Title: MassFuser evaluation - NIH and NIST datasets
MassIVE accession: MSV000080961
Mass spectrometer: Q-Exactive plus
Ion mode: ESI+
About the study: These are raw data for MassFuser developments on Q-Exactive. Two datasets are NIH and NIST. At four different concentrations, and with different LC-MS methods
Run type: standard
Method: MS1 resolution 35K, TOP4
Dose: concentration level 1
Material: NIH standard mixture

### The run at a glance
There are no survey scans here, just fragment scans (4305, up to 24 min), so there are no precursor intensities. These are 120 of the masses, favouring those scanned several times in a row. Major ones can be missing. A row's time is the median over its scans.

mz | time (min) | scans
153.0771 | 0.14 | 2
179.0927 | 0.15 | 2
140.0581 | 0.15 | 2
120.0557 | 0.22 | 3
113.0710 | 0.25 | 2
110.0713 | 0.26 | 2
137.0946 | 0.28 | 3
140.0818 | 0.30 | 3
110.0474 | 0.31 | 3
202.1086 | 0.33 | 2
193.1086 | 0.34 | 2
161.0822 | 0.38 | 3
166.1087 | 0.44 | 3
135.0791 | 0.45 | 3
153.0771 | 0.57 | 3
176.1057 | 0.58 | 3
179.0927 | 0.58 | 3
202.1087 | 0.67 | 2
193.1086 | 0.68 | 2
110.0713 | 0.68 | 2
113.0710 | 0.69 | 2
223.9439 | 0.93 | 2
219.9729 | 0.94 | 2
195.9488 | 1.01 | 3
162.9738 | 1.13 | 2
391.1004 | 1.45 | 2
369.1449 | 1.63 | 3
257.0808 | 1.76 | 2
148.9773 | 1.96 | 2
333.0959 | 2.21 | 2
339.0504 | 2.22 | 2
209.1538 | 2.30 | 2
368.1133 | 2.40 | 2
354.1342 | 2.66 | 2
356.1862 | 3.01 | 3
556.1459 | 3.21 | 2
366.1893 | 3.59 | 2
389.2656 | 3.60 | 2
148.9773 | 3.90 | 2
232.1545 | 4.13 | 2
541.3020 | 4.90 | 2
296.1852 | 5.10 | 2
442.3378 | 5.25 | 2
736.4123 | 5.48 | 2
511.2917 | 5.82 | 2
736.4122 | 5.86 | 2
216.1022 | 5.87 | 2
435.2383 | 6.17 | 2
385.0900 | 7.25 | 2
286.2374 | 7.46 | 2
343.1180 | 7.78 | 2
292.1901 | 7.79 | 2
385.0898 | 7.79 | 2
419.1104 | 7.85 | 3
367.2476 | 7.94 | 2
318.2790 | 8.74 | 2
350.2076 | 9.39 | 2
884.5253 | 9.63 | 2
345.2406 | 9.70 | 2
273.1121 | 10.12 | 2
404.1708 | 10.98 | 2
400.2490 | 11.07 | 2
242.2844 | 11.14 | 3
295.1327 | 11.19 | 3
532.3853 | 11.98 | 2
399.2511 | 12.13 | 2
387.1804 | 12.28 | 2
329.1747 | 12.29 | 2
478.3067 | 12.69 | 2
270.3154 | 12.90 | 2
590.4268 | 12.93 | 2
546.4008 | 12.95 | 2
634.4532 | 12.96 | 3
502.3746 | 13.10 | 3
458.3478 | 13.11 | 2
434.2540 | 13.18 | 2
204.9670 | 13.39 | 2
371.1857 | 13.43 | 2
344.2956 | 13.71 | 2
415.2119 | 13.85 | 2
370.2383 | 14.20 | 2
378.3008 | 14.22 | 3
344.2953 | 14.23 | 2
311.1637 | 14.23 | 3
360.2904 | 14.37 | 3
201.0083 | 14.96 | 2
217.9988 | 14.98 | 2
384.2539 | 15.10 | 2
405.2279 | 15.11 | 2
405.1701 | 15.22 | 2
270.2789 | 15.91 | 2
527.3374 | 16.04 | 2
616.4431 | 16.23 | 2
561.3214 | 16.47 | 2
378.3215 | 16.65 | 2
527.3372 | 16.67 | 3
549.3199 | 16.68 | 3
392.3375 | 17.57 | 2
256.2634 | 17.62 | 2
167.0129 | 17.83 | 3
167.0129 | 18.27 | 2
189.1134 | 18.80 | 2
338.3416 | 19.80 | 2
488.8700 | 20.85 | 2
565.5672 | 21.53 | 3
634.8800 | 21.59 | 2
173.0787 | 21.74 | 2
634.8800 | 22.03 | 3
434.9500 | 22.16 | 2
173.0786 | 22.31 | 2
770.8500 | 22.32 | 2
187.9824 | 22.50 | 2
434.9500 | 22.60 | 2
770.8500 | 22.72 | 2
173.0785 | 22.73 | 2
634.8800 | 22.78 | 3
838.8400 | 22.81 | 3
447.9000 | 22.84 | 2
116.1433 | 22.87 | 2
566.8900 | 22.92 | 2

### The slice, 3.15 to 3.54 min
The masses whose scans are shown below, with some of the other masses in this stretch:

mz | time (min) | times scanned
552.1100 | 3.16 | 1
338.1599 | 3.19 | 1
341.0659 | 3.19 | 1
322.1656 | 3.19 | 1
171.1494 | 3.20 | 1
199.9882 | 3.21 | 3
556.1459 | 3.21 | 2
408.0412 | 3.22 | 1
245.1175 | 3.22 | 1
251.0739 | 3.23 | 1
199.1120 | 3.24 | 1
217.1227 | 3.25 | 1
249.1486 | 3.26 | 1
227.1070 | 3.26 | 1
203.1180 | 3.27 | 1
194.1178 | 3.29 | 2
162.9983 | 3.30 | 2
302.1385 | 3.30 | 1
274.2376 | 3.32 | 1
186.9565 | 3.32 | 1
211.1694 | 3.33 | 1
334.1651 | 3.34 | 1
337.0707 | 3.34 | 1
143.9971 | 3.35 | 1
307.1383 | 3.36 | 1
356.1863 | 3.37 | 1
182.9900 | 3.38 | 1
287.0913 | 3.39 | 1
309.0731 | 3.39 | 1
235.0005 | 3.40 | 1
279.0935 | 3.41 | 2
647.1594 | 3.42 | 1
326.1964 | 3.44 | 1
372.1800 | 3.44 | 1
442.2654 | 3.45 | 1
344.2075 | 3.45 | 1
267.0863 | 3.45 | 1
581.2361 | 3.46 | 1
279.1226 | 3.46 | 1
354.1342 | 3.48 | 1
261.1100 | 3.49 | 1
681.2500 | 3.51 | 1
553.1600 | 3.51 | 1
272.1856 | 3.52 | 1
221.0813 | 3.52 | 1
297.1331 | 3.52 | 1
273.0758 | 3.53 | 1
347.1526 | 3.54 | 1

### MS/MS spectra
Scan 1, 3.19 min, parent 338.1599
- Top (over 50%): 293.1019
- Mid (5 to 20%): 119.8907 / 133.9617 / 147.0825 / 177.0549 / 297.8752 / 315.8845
Tentative composition C17H24NO6+. Estimated probability 0.72.
Assigned peaks: 293.1019 C15H17O6+; 177.0549 C10H9O3+

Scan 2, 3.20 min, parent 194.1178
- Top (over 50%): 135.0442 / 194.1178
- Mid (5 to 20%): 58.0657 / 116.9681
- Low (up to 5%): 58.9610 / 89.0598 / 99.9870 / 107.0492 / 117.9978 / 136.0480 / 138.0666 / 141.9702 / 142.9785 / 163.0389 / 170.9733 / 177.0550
The ion is C11H16NO2+. This scan alone may not settle the call. Estimated probability 0.97.
Chance of each structure: (3-carboxyphenyl)methyl-trimethylazanium, C[N+](C)(C)Cc1cccc(C(=O)O)c1 as [M]+ (0.32); (4-carboxyphenyl)methyl-trimethylazanium, C[N+](C)(C)Cc1ccc(C(=O)O)cc1 as [M]+ (0.19); 1,3-Benzodioxolylbutanamine, CCC(N)Cc1ccc2c(c1)OCO2 as [M+H]+ (0.04); none of these (0.45)
Assigned peaks: 194.1178 C11H16NO2+ precursor; 135.0442 C8H7O2+; 107.0492 C7H7O+; 58.0657 C3H8N+

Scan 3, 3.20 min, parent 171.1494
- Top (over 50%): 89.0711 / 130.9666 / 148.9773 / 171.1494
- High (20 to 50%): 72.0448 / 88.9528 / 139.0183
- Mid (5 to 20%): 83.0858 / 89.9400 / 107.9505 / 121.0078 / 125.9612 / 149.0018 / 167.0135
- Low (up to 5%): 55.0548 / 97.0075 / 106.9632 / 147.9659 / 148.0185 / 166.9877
Tentative composition C9H19N2O+. Some main peaks are unassigned, so the spectrum may be mixed.

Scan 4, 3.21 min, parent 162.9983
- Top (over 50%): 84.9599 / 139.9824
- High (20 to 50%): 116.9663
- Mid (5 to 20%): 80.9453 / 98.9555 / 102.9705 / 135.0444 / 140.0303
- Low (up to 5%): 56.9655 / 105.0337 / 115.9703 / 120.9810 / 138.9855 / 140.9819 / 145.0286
Likely inorganic or metal-containing ion. This scan alone may not settle the call. Estimated probability 0.78.

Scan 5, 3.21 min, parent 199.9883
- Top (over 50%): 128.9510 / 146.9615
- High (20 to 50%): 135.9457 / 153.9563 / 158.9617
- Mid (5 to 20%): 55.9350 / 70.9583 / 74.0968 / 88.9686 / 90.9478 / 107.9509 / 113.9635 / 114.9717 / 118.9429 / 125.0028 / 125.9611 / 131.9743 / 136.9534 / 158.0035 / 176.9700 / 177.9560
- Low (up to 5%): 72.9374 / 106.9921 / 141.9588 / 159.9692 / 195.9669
Likely inorganic or metal-containing ion. Estimated probability 0.80.

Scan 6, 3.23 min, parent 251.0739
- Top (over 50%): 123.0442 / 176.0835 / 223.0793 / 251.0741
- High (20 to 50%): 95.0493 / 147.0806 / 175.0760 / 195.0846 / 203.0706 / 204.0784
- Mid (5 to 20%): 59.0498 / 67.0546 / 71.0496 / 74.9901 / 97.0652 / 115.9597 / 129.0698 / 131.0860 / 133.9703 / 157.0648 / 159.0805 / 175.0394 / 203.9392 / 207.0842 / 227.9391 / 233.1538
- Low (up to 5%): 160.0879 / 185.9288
Candidate ion formulas, none certain: C13H15O3S+ 0.88. Assuming C13H15O3S+: assigned product ions: 223.0793 C12H15O2S+, 207.0842 C12H15OS+, 203.0706 C12H11O3+, 195.0846 C11H15OS+, 175.0760 C11H11O2+, 175.0394 C10H7O3+, 159.0805 C11H11O+, 157.0648 C11H9O+, 147.0806 C10H11O+, 131.0860 C10H11+, 129.0698 C10H9+, 123.0442 C7H7O2+, 97.0652 C6H9O+, 95.0493 C6H7O+, 74.9901 C2H3OS+, 71.0496 C4H7O+, 67.0546 C5H7+, 59.0498 C3H7O+. Losses from the precursor: CO to 223.0793, CO2 to 207.0842, CH4S to 203.0706.

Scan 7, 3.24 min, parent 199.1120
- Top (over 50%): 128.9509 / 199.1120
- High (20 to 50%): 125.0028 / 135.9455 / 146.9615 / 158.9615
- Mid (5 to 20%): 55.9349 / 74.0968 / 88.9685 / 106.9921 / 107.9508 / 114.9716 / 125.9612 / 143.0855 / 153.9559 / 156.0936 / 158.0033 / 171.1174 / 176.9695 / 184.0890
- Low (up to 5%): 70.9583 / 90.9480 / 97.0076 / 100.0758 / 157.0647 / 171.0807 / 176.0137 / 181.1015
Tentative composition C14H15O+. Possibly formed in the source. Some main peaks are unassigned, so the spectrum may be mixed.

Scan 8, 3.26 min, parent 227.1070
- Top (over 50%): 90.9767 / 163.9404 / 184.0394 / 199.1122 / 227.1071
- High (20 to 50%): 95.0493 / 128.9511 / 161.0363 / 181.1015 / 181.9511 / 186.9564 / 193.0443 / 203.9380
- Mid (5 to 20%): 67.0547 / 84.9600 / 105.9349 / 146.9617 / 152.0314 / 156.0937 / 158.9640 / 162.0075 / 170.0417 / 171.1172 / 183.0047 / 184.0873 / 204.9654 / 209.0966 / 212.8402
Tentative composition C15H15O2+. Some main peaks are unassigned, so the spectrum may be mixed.

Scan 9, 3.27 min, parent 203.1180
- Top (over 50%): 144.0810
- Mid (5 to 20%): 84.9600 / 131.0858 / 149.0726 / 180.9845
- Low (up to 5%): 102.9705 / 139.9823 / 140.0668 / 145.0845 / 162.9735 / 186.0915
Candidate ion formulas, none certain: C12H15N2O+ 0.84. Top candidate: [M+H]+ of C12H14N2O. Assuming C12H15N2O+: fragment formulas: 144.0810 C10H10N+, 131.0858 C10H11+.

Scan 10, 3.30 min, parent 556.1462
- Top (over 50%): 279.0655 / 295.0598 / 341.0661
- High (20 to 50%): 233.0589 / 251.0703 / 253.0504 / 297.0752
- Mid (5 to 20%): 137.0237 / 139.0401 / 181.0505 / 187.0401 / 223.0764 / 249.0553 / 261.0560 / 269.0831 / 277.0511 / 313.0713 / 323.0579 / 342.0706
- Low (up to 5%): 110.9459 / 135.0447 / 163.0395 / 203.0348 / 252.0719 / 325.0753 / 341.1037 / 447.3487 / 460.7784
Neutral formula C27H22O12 ([M+NH4]+); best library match Lithospermic acid, SMILES O=C(C=Cc1ccc(O)c2c1C(C(=O)O)C(c1ccc(O)c(O)c1)O2)OC(Cc1ccc(O)c(O)c1)C(=O)O.
Assigned peaks: 341.0661 C18H13O7+ (piece *C(=O)C=Cc1ccc(O)c2c1C(C(=O)O)C(c1ccc(O)c(O)c1)O2); 313.0713 C17H13O6+ (piece *C=Cc1ccc(O)c2c1C(C(=O)O)C(c1ccc(O)c(O)c1)O2); 297.0752 C17H13O5+; 295.0598 C17H11O5+; 279.0655 C17H11O4+; 253.0504 C15H9O4+; 251.0703 C16H11O3+; 249.0553 C16H9O3+; 223.0764 C15H11O2+; 203.0348 C11H7O4+; 187.0401 C11H7O3+; 181.0505 C9H9O4+ (piece *C(Cc1ccc(O)c(O)c1)C(=O)O); 139.0401 C7H7O3+; 137.0237 C7H5O3+; 135.0447 C8H7O2+

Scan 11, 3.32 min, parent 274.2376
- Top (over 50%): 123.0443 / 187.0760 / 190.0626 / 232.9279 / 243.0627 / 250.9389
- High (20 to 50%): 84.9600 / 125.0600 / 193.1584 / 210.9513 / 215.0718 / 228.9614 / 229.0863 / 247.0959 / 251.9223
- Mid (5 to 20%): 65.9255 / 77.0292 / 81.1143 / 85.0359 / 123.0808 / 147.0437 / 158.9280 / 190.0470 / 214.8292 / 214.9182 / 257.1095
Unknown.

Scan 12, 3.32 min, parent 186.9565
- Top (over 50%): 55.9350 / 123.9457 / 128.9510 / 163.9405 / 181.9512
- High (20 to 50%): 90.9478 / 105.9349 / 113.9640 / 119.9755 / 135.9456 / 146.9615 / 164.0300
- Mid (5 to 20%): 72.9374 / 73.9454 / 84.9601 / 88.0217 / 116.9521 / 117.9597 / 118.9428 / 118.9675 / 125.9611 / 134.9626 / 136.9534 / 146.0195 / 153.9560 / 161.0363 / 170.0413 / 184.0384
Likely inorganic or metal-containing ion. Estimated probability 0.80.

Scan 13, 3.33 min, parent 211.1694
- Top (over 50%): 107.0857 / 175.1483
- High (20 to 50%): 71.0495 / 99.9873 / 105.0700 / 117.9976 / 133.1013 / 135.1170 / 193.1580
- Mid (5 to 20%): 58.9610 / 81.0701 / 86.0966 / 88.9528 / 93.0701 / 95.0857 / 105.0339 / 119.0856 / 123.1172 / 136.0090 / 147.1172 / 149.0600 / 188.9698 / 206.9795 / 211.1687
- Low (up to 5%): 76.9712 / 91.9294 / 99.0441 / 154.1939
Likely formula C13H22O2 ([M+H]+, ion C13H23O2+). Estimated probability 0.82.
Chance of each structure for C13H22O2 [M+H]+: C=C1CCC(O)C(C)(C)C1CCC(C)=O (0.07); CC(=O)CCC=C(C)CCC(=O)C(C)C (in silico) (0.06); 4-(4-hydroxy-2,6,6-trimethylcyclohexen-1-yl)butan-2-one, CC(=O)CCC1=C(C)CC(O)CC1(C)C (0.04); none of these (0.83)
Assigned peaks: 211.1687 C13H23O2+ precursor; 193.1580 C13H21O+; 175.1483 C13H19+; 147.1172 C11H15+; 135.1170 C10H15+; 133.1013 C10H13+; 123.1172 C9H15+; 107.0857 C8H11+; 105.0700 C8H9+; 99.0441 C5H7O2+; 95.0857 C7H11+; 93.0701 C7H9+; 81.0701 C6H9+; 71.0495 C4H7O+

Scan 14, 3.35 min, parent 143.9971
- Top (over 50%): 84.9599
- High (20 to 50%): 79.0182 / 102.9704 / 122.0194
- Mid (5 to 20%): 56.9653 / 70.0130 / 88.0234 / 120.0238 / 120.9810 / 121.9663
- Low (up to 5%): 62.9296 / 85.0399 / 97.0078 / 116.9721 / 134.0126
Likely inorganic or metal-containing ion. This scan alone may not settle the call. Estimated probability 0.78.

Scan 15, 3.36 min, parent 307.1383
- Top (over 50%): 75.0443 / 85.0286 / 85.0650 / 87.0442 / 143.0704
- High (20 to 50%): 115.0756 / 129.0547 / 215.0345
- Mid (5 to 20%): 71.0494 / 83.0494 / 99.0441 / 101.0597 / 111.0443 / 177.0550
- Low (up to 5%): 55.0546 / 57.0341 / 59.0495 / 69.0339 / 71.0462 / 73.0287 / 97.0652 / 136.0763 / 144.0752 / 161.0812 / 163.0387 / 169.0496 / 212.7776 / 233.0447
Candidate ion formulas, none certain: C13H23O8+ 0.72. Top candidate: [M+H]+ of C13H22O8. Assuming C13H23O8+: fragments: 177.0550 C10H9O3+, 161.0812 C7H13O4+, 143.0704 C7H11O3+, 129.0547 C6H9O3+, 115.0756 C6H11O2+, 111.0443 C6H7O2+, 101.0597 C5H9O2+, 99.0441 C5H7O2+, 87.0442 C4H7O2+, 85.0650 C5H9O+, 85.0286 C4H5O2+, 83.0494 C5H7O+, 75.0443 C3H7O2+, 71.0494 C4H7O+, 59.0495 C3H7O+, 57.0341 C3H5O+, 55.0546 C4H7+.

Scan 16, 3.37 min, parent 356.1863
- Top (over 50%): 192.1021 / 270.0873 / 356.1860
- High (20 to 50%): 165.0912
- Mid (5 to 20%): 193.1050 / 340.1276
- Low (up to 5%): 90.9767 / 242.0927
The ion is C21H26NO4+. Estimated probability 0.99.
Assigned peaks: 356.1860 C21H26NO4+ precursor; 192.1021 C11H14NO2+; 165.0912 C10H13O2+

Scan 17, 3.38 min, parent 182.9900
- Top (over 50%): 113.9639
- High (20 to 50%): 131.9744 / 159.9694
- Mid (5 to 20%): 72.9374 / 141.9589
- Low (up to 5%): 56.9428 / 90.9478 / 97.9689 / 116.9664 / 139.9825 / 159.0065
Likely inorganic or metal-containing ion. Estimated probability 0.80.

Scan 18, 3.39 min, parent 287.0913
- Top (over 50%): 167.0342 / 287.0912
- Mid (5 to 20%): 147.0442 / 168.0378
Likely formula C16H14O5 ([M+H]+, ion C16H15O5+). Estimated probability 0.77.
Chance of each structure for C16H14O5 [M+H]+: Sakuranetin, COc1cc(O)c2c(c1)OC(c1ccc(O)cc1)CC2=O (0.32); Poriol, Cc1c(O)cc2c(c1O)C(=O)CC(c1ccc(O)cc1)O2 (0.10); Helichrysetin, COc1cc(O)cc(O)c1C(=O)C=Cc1ccc(O)cc1 (0.06); none of these (0.52)
Assigned peaks: 287.0912 C16H15O5+ precursor; 167.0342 C8H7O4+; 147.0442 C9H7O2+

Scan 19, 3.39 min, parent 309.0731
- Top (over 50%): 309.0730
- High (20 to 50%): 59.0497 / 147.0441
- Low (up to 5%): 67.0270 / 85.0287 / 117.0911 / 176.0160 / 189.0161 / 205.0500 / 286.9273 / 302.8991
Tentative composition C16H14NaO5+. Estimated probability 0.59.
Assigned peaks: 309.0730 C16H14NaO5+ precursor; 205.0500 C11H9O4+; 189.0161 C8H6NaO4+; 147.0441 C9H7O2+; 85.0287 C4H5O2+; 59.0497 C3H7O+

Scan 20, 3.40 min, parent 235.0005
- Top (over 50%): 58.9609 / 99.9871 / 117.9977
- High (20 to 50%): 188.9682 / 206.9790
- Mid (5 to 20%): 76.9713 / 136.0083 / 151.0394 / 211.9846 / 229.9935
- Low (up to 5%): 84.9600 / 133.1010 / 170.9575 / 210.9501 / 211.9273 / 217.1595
Likely inorganic or metal-containing ion. Estimated probability 0.80.

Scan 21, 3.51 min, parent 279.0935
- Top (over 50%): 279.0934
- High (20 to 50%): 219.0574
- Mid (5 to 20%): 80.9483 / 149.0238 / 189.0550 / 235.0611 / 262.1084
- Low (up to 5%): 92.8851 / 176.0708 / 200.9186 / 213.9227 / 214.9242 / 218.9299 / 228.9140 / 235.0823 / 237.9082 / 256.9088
Tentative composition C18H16OP+. This scan alone may not settle the call.

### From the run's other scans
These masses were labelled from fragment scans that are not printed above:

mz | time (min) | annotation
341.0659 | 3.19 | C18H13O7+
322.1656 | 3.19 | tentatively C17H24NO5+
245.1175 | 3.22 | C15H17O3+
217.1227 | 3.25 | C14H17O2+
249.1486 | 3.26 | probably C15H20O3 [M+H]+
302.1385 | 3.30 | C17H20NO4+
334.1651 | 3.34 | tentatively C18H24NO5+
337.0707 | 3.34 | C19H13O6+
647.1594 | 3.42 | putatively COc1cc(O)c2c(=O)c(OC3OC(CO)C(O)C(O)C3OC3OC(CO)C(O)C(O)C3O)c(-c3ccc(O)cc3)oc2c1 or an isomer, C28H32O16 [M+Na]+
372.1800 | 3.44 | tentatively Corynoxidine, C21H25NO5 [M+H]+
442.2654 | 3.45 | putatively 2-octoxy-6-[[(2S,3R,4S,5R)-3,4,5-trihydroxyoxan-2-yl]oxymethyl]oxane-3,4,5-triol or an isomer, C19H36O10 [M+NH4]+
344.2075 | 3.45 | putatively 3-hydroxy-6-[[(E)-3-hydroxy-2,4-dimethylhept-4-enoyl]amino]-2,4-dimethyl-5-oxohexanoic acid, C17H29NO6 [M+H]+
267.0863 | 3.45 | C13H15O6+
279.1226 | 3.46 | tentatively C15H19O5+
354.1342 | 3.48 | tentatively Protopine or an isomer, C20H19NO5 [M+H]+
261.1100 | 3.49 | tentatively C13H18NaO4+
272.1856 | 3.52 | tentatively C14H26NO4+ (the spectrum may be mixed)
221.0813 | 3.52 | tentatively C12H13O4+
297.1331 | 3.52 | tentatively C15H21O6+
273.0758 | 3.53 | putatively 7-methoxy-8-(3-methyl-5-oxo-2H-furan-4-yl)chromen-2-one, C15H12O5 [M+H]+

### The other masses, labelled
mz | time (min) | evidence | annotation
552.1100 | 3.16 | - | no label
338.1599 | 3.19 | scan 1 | tentatively C17H24NO6+
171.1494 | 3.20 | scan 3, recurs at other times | tentatively C9H19N2O+ (the spectrum may be mixed) (perhaps background, or a peak's tail)
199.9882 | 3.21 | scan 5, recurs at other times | probably an inorganic or metal-containing ion (perhaps background, or a peak's tail)
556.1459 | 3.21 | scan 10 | putatively Lithospermic acid, C27H22O12 [M+NH4]+
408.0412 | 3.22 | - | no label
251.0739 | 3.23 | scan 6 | no label
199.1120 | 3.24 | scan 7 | tentatively C14H15O+ (the spectrum may be mixed)
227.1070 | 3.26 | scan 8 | tentatively C15H15O2+ (the spectrum may be mixed)
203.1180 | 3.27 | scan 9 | no label
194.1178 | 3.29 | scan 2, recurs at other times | probably C11H16NO2+ (perhaps background, or a peak's tail)
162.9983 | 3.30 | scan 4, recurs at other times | probably an inorganic or metal-containing ion (perhaps background, or a peak's tail)
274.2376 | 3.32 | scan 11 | no label
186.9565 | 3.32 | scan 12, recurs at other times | probably an inorganic or metal-containing ion (perhaps background, or a peak's tail)
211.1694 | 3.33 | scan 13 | probably C13H22O2 [M+H]+
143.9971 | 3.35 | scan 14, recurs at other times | probably an inorganic or metal-containing ion (perhaps background, or a peak's tail)
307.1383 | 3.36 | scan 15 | no label
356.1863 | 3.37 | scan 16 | C21H26NO4+
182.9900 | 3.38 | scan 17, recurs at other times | probably an inorganic or metal-containing ion (perhaps background, or a peak's tail)
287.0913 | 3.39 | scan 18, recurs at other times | probably C16H14O5 [M+H]+ (perhaps background, or a peak's tail)
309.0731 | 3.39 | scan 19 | tentatively C16H14NaO5+
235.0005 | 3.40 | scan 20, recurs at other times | probably an inorganic or metal-containing ion (perhaps background, or a peak's tail)
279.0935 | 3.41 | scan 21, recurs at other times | tentatively C18H16OP+ (perhaps background, or a peak's tail)
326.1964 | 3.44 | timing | probably [M+H-H2O]+ of the molecule that gives 344.2075 (C17H29NO6)
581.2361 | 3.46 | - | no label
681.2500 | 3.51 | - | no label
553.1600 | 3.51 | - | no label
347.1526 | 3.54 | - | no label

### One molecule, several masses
- At 3.45 min, 2 masses probably come from one molecule, putatively 3-hydroxy-6-[[(E)-3-hydroxy-2,4-dimethylhept-4-enoyl]amino]-2,4-dimethyl-5-oxohexanoic acid (C17H29NO6): 344.2075 [M+H]+ and 326.1964 [M+H-H2O]+.